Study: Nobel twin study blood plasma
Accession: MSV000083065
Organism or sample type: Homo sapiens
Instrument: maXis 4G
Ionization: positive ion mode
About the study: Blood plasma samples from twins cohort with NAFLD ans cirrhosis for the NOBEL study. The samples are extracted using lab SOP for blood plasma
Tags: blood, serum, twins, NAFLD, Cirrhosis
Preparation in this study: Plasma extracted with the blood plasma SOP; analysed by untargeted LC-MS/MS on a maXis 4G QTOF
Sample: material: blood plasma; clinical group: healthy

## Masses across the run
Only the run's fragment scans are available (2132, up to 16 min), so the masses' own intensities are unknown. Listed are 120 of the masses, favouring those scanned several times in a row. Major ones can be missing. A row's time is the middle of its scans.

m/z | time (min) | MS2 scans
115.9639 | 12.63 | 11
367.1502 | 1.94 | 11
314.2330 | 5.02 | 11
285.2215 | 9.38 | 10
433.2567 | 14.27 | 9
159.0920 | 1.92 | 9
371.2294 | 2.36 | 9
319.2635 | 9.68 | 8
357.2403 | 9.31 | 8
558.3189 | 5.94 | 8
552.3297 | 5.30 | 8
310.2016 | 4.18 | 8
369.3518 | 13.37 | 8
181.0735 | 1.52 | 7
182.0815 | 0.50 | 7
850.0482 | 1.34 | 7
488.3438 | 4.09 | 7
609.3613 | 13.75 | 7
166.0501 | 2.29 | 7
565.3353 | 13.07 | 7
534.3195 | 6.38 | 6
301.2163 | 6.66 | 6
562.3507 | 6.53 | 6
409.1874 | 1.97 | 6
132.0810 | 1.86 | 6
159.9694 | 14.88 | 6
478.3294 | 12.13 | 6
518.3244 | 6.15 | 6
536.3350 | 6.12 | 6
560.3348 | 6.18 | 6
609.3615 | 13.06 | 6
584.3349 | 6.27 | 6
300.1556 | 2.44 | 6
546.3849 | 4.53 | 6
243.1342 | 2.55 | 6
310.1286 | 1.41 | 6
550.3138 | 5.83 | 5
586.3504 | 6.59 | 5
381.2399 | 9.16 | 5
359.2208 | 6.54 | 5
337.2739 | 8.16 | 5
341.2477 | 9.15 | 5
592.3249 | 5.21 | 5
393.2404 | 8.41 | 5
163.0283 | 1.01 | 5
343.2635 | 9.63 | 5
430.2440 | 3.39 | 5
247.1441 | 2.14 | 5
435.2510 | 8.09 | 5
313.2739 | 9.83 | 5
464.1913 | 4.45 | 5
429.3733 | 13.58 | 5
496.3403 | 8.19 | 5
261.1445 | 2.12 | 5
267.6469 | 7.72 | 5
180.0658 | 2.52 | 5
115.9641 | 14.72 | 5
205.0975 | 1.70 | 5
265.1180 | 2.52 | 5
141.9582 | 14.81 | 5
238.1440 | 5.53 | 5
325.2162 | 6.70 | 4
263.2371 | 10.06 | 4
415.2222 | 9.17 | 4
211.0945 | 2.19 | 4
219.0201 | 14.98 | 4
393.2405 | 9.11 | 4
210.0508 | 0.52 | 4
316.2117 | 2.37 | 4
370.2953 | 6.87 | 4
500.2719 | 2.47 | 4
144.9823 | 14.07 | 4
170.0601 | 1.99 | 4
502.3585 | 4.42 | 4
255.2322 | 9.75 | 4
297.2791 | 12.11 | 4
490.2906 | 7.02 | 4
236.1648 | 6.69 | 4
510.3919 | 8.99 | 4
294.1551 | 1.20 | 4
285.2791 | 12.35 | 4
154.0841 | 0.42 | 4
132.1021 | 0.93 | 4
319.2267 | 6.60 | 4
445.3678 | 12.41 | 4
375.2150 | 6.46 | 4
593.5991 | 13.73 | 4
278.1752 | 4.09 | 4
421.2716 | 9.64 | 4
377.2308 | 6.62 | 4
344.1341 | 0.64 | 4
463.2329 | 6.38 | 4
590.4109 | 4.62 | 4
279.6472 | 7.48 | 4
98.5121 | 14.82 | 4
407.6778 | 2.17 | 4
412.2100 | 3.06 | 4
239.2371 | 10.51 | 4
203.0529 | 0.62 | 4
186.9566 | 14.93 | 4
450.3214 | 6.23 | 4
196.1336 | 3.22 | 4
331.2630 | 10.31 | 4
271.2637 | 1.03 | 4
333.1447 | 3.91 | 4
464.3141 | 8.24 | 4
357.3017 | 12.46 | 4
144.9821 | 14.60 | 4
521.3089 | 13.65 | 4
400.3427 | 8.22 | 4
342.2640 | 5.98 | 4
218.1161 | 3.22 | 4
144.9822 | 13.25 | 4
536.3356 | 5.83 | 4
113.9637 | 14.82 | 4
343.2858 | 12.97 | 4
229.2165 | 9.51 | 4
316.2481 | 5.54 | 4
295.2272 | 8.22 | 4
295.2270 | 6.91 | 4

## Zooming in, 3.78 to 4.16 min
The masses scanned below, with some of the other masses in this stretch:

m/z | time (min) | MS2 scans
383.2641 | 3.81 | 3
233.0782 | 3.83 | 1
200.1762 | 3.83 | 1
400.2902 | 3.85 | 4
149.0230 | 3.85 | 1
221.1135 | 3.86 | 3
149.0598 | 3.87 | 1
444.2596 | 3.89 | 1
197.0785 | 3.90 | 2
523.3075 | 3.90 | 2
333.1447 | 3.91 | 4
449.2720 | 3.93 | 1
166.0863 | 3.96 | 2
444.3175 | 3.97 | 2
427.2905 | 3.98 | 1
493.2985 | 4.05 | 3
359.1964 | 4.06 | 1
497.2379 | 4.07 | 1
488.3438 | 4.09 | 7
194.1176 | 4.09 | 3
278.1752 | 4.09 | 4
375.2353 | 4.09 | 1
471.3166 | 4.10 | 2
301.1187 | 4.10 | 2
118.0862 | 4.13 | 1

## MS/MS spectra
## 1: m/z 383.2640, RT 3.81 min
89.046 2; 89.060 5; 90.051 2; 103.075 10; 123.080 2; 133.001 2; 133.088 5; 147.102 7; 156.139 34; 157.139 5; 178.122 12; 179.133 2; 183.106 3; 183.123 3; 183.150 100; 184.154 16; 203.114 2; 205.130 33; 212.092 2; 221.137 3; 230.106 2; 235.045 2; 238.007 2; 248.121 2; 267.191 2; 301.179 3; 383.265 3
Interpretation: Ion formula probably C18H39O8+. This spectrum alone may not be enough to confirm it. Much of the strong signal is not assigned to this ion.

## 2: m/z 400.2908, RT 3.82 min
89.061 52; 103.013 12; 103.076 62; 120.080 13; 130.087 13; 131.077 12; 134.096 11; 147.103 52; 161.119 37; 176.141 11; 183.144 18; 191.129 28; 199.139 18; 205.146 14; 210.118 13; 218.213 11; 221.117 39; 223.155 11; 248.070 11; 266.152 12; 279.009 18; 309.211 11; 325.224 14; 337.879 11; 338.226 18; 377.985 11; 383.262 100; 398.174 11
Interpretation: By mass alone: 134.096 C9H12N+, 103.076 C5H11O2+. No formula scored well. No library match.

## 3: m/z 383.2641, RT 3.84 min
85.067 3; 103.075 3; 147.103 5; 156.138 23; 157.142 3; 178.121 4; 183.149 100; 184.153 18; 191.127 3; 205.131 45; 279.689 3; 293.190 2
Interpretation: Ion formula probably C18H39O8+. This spectrum alone may not be enough to confirm it. Much of the strong signal is not assigned to this ion.

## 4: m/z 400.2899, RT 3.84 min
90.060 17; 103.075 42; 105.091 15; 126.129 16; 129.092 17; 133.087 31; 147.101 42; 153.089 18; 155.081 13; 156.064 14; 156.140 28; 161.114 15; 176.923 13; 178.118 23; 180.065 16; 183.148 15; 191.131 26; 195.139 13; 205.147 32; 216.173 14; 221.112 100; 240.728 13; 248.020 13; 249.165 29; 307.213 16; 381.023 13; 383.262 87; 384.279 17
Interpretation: By mass alone: 105.091 C5H13O2+, 103.075 C5H11O2+. No formula scored well. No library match.

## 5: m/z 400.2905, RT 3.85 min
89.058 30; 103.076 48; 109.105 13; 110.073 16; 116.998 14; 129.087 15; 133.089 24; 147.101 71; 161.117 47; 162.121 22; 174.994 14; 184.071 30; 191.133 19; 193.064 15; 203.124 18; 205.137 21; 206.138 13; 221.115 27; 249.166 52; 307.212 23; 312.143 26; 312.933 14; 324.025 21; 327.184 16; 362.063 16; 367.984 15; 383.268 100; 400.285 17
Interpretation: Ion formula probably C18H42NO8+. This spectrum alone may not be enough to confirm it. Much of the strong signal is not assigned to this ion.

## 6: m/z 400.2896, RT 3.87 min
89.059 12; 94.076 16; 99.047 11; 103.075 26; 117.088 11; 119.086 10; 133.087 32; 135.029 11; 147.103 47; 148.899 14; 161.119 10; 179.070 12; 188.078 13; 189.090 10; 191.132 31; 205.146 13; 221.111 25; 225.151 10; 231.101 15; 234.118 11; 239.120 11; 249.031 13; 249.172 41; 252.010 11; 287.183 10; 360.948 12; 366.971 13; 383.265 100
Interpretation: By mass alone: 119.086 C9H11+, 89.059 C4H9O2+. No formula scored well. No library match.

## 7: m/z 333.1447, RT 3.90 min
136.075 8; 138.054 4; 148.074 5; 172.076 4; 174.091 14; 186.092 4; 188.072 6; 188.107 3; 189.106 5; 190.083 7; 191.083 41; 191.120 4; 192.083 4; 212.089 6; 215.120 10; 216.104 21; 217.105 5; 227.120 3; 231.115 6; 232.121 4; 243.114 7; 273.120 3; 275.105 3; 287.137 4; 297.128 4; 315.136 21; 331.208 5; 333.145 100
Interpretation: Ion formula probably C17H21N2O5+. A better scan would help confirm this.

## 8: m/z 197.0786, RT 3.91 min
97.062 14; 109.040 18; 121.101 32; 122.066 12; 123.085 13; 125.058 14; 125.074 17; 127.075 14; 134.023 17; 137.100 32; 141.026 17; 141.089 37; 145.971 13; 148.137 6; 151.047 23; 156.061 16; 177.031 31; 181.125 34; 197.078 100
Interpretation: The ion is C8H14NaO4+. This ion alone may not settle the call. Much of the strong signal is not assigned to this ion.

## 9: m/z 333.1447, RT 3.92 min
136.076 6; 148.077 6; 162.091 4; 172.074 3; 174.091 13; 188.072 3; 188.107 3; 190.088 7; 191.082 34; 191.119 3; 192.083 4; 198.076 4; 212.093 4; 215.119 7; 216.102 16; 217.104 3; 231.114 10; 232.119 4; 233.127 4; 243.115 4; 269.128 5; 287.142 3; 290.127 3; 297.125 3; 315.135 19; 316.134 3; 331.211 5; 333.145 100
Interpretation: Ion C17H21N2O5+, likely [M+H]+ of C17H20N2O5; structure open.
Peak formulas, by exact mass: 333.145 = C17H21N2O5+ precursor; 315.135 = C17H19N2O4+ (loss of H2O); 269.128 = C16H17N2O2+ (loss of CH2O2 + H2O); 231.114 = C13H15N2O2+; 216.102 = C13H14NO2+; 198.076 = C9H12NO4+; 191.082 = C10H11N2O2+; 188.107 = C12H14NO+; 174.091 = C11H12NO+; 162.091 = C10H12NO+; 136.076 = C8H10NO+

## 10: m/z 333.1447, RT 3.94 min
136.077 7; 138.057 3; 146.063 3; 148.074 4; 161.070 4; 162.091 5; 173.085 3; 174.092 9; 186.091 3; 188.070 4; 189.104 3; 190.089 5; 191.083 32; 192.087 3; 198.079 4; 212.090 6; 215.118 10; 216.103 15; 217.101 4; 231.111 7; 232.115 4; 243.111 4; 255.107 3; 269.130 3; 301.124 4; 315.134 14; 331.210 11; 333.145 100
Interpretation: Ion C17H21N2O5+, likely [M+H]+ of C17H20N2O5; structure open.
Peak formulas, by exact mass: 333.145 = C17H21N2O5+ precursor; 315.134 = C17H19N2O4+ (loss of H2O); 243.111 = C11H17NO5+•; 216.103 = C13H14NO2+; 215.118 = C13H15N2O+; 198.079 = C12H10N2O+•; 191.083 = C10H11N2O2+; 188.070 = C11H10NO2+; 186.091 = C12H12NO+; 174.092 = C11H12NO+; 162.091 = C10H12NO+; 161.070 = C9H9N2O+; 136.077 = C8H10NO+

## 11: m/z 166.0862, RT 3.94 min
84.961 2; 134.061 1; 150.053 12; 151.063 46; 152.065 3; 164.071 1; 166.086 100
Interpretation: Ion C9H12NO2+, likely [M+H]+ of C9H11NO2; structure open. A better scan would help confirm this.
Structure candidates for C9H11NO2 [M+H]+, most likely first: 4-(Dimethylamino)benzoic acid, CN(C)c1ccc(C(=O)O)cc1 (34%); something else (66%)
Peak formulas, by exact mass: 166.086 = C9H12NO2+ precursor; 151.063 = C8H9NO2+•

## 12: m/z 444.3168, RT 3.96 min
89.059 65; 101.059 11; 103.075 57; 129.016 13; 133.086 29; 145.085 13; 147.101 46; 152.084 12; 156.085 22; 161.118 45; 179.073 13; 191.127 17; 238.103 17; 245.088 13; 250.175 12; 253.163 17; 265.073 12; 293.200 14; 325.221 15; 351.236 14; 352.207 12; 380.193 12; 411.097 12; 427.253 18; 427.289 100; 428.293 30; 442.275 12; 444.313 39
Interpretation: By mass alone: 161.118 C8H17O3+, 133.086 C6H13O3+, 103.075 C5H11O2+. Commonly read as 133.086 (polyethylene glycol unit), though other structures fit. No formula scored well. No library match.

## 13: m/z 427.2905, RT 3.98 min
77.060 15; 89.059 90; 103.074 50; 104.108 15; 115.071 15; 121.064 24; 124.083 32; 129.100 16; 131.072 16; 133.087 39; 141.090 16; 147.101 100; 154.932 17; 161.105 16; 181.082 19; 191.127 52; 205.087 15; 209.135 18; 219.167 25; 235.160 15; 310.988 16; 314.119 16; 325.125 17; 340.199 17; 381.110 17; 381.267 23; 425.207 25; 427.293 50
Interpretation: By mass alone: 147.101 C7H15O3+, 89.059 C4H9O2+, 77.060 C3H9O2+. Commonly read as 89.059 (polyethylene glycol unit), though other structures fit. No formula scored well. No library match.

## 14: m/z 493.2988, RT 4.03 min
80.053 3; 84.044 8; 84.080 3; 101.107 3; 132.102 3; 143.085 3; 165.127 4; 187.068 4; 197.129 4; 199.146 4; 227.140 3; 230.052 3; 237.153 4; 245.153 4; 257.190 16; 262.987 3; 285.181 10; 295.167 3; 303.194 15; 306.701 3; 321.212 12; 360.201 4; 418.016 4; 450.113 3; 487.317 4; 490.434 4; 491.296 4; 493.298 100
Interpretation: By mass alone: 165.127 C11H17O+, 143.085 C11H11+, 132.102 C6H14NO2+, 101.107 C5H13N2+, 84.044 C4H6NO+. Commonly read as 84.044 (glutamate or glutamine fragment), though other structures fit. No formula scored well. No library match.

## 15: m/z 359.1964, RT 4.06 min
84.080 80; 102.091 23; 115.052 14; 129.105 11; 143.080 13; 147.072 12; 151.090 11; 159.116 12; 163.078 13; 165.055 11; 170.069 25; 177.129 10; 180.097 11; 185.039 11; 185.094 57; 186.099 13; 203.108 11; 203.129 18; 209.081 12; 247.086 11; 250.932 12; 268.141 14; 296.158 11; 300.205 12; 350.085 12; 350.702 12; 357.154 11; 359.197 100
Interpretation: Ion C20H27N2O4+, likely [M+H]+ of C20H26N2O4; structure open.

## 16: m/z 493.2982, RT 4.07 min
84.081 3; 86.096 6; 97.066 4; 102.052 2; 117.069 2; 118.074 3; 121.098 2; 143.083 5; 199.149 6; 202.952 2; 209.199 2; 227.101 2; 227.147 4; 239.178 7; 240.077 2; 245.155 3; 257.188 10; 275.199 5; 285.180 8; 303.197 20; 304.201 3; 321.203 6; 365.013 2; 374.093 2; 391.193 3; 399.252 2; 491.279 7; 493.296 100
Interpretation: By mass alone: 86.096 C5H12N+, 84.081 C5H10N+. Commonly read as 86.096 (leucine or isoleucine immonium), though other structures fit. No formula scored well. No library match.

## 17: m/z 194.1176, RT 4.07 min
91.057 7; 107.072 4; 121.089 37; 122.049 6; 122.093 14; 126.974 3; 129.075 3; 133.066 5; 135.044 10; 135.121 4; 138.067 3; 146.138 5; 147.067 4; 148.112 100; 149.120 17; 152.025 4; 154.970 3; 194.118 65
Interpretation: Ion C11H16NO2+, likely [M+H]+ of C11H15NO2; structure open.
Peak formulas, by exact mass: 194.118 = C11H16NO2+ precursor; 149.120 = C10H15N+•; 148.112 = C10H14N+ (loss of CH2O2); 135.044 = C8H7O2+ (loss of C3H9N); 121.089 = C8H11N+•

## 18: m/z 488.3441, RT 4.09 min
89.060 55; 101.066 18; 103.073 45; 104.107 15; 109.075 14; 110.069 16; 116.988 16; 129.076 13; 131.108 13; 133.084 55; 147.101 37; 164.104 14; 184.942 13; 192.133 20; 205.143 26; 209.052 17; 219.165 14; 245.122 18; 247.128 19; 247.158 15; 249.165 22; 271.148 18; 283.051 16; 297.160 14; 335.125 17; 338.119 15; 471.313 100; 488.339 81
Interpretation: By mass alone: 147.101 C7H15O3+, 104.107 C5H14NO+, 89.060 C4H9O2+. Commonly read as 89.060 (polyethylene glycol unit), though other structures fit. No formula scored well. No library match.

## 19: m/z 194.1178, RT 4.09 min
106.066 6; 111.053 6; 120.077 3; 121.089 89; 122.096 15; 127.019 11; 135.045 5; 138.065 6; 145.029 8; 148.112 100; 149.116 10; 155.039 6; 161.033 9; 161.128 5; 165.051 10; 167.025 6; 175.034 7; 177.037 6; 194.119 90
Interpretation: Mass differences fit CH2O2 to 148.112. Formula candidates: C11H16NO2+ 0.54. If right, neutral C11H15NO2, [M+H]+. Under C11H16NO2+: fragment formulas: 148.112 C10H14N+, 122.096 C8H12N+. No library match.

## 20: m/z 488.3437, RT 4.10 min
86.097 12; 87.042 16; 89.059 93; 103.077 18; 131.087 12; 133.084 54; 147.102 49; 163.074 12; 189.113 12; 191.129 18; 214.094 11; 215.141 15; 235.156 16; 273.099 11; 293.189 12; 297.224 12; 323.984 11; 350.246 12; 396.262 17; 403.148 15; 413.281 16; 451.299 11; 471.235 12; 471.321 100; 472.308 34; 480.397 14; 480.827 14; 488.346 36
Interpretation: Ion formula probably C22H50NO10+. This spectrum alone may not be enough to confirm it.

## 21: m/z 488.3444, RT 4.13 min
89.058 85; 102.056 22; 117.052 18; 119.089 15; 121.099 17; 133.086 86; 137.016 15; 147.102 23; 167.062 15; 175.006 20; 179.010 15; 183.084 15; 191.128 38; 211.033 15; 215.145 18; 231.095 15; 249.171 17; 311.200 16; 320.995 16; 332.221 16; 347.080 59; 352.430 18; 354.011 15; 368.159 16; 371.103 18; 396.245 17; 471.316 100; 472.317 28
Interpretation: By mass alone: 147.102 C7H15O3+, 133.086 C6H13O3+, 102.056 C4H8NO2+. Commonly read as 133.086 (polyethylene glycol unit), though other structures fit. No formula scored well. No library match.

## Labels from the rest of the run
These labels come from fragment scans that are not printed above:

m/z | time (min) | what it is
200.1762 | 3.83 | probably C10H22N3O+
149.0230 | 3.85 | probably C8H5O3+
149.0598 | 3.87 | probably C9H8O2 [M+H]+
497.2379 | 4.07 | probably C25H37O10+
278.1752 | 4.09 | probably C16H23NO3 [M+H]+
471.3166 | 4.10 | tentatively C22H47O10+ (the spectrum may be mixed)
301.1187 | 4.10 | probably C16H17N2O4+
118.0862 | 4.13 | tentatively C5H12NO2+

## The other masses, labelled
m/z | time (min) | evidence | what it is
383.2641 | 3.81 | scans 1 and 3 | tentatively C18H39O8+ (the spectrum may be mixed)
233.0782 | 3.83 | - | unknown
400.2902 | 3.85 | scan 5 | tentatively C18H42NO8+ (the spectrum may be mixed), in a PEG-type series, so probably a contaminant
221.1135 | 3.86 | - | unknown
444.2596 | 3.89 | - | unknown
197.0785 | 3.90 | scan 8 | probably C8H14NaO4+ (the spectrum may be mixed)
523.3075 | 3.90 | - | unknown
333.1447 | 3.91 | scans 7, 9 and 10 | probably C17H20N2O5 [M+H]+
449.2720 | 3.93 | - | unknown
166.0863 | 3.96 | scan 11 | probably C9H11NO2 [M+H]+
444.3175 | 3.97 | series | probably a PEG-type polymer or detergent, one of a series with steps of C2H4O
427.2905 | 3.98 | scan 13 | unknown
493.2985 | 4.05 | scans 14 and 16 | unknown
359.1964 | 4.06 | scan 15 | probably C20H26N2O4 [M+H]+
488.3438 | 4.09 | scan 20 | tentatively C22H50NO10+, in a PEG-type series, so probably a contaminant
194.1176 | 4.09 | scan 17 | probably C11H15NO2 [M+H]+
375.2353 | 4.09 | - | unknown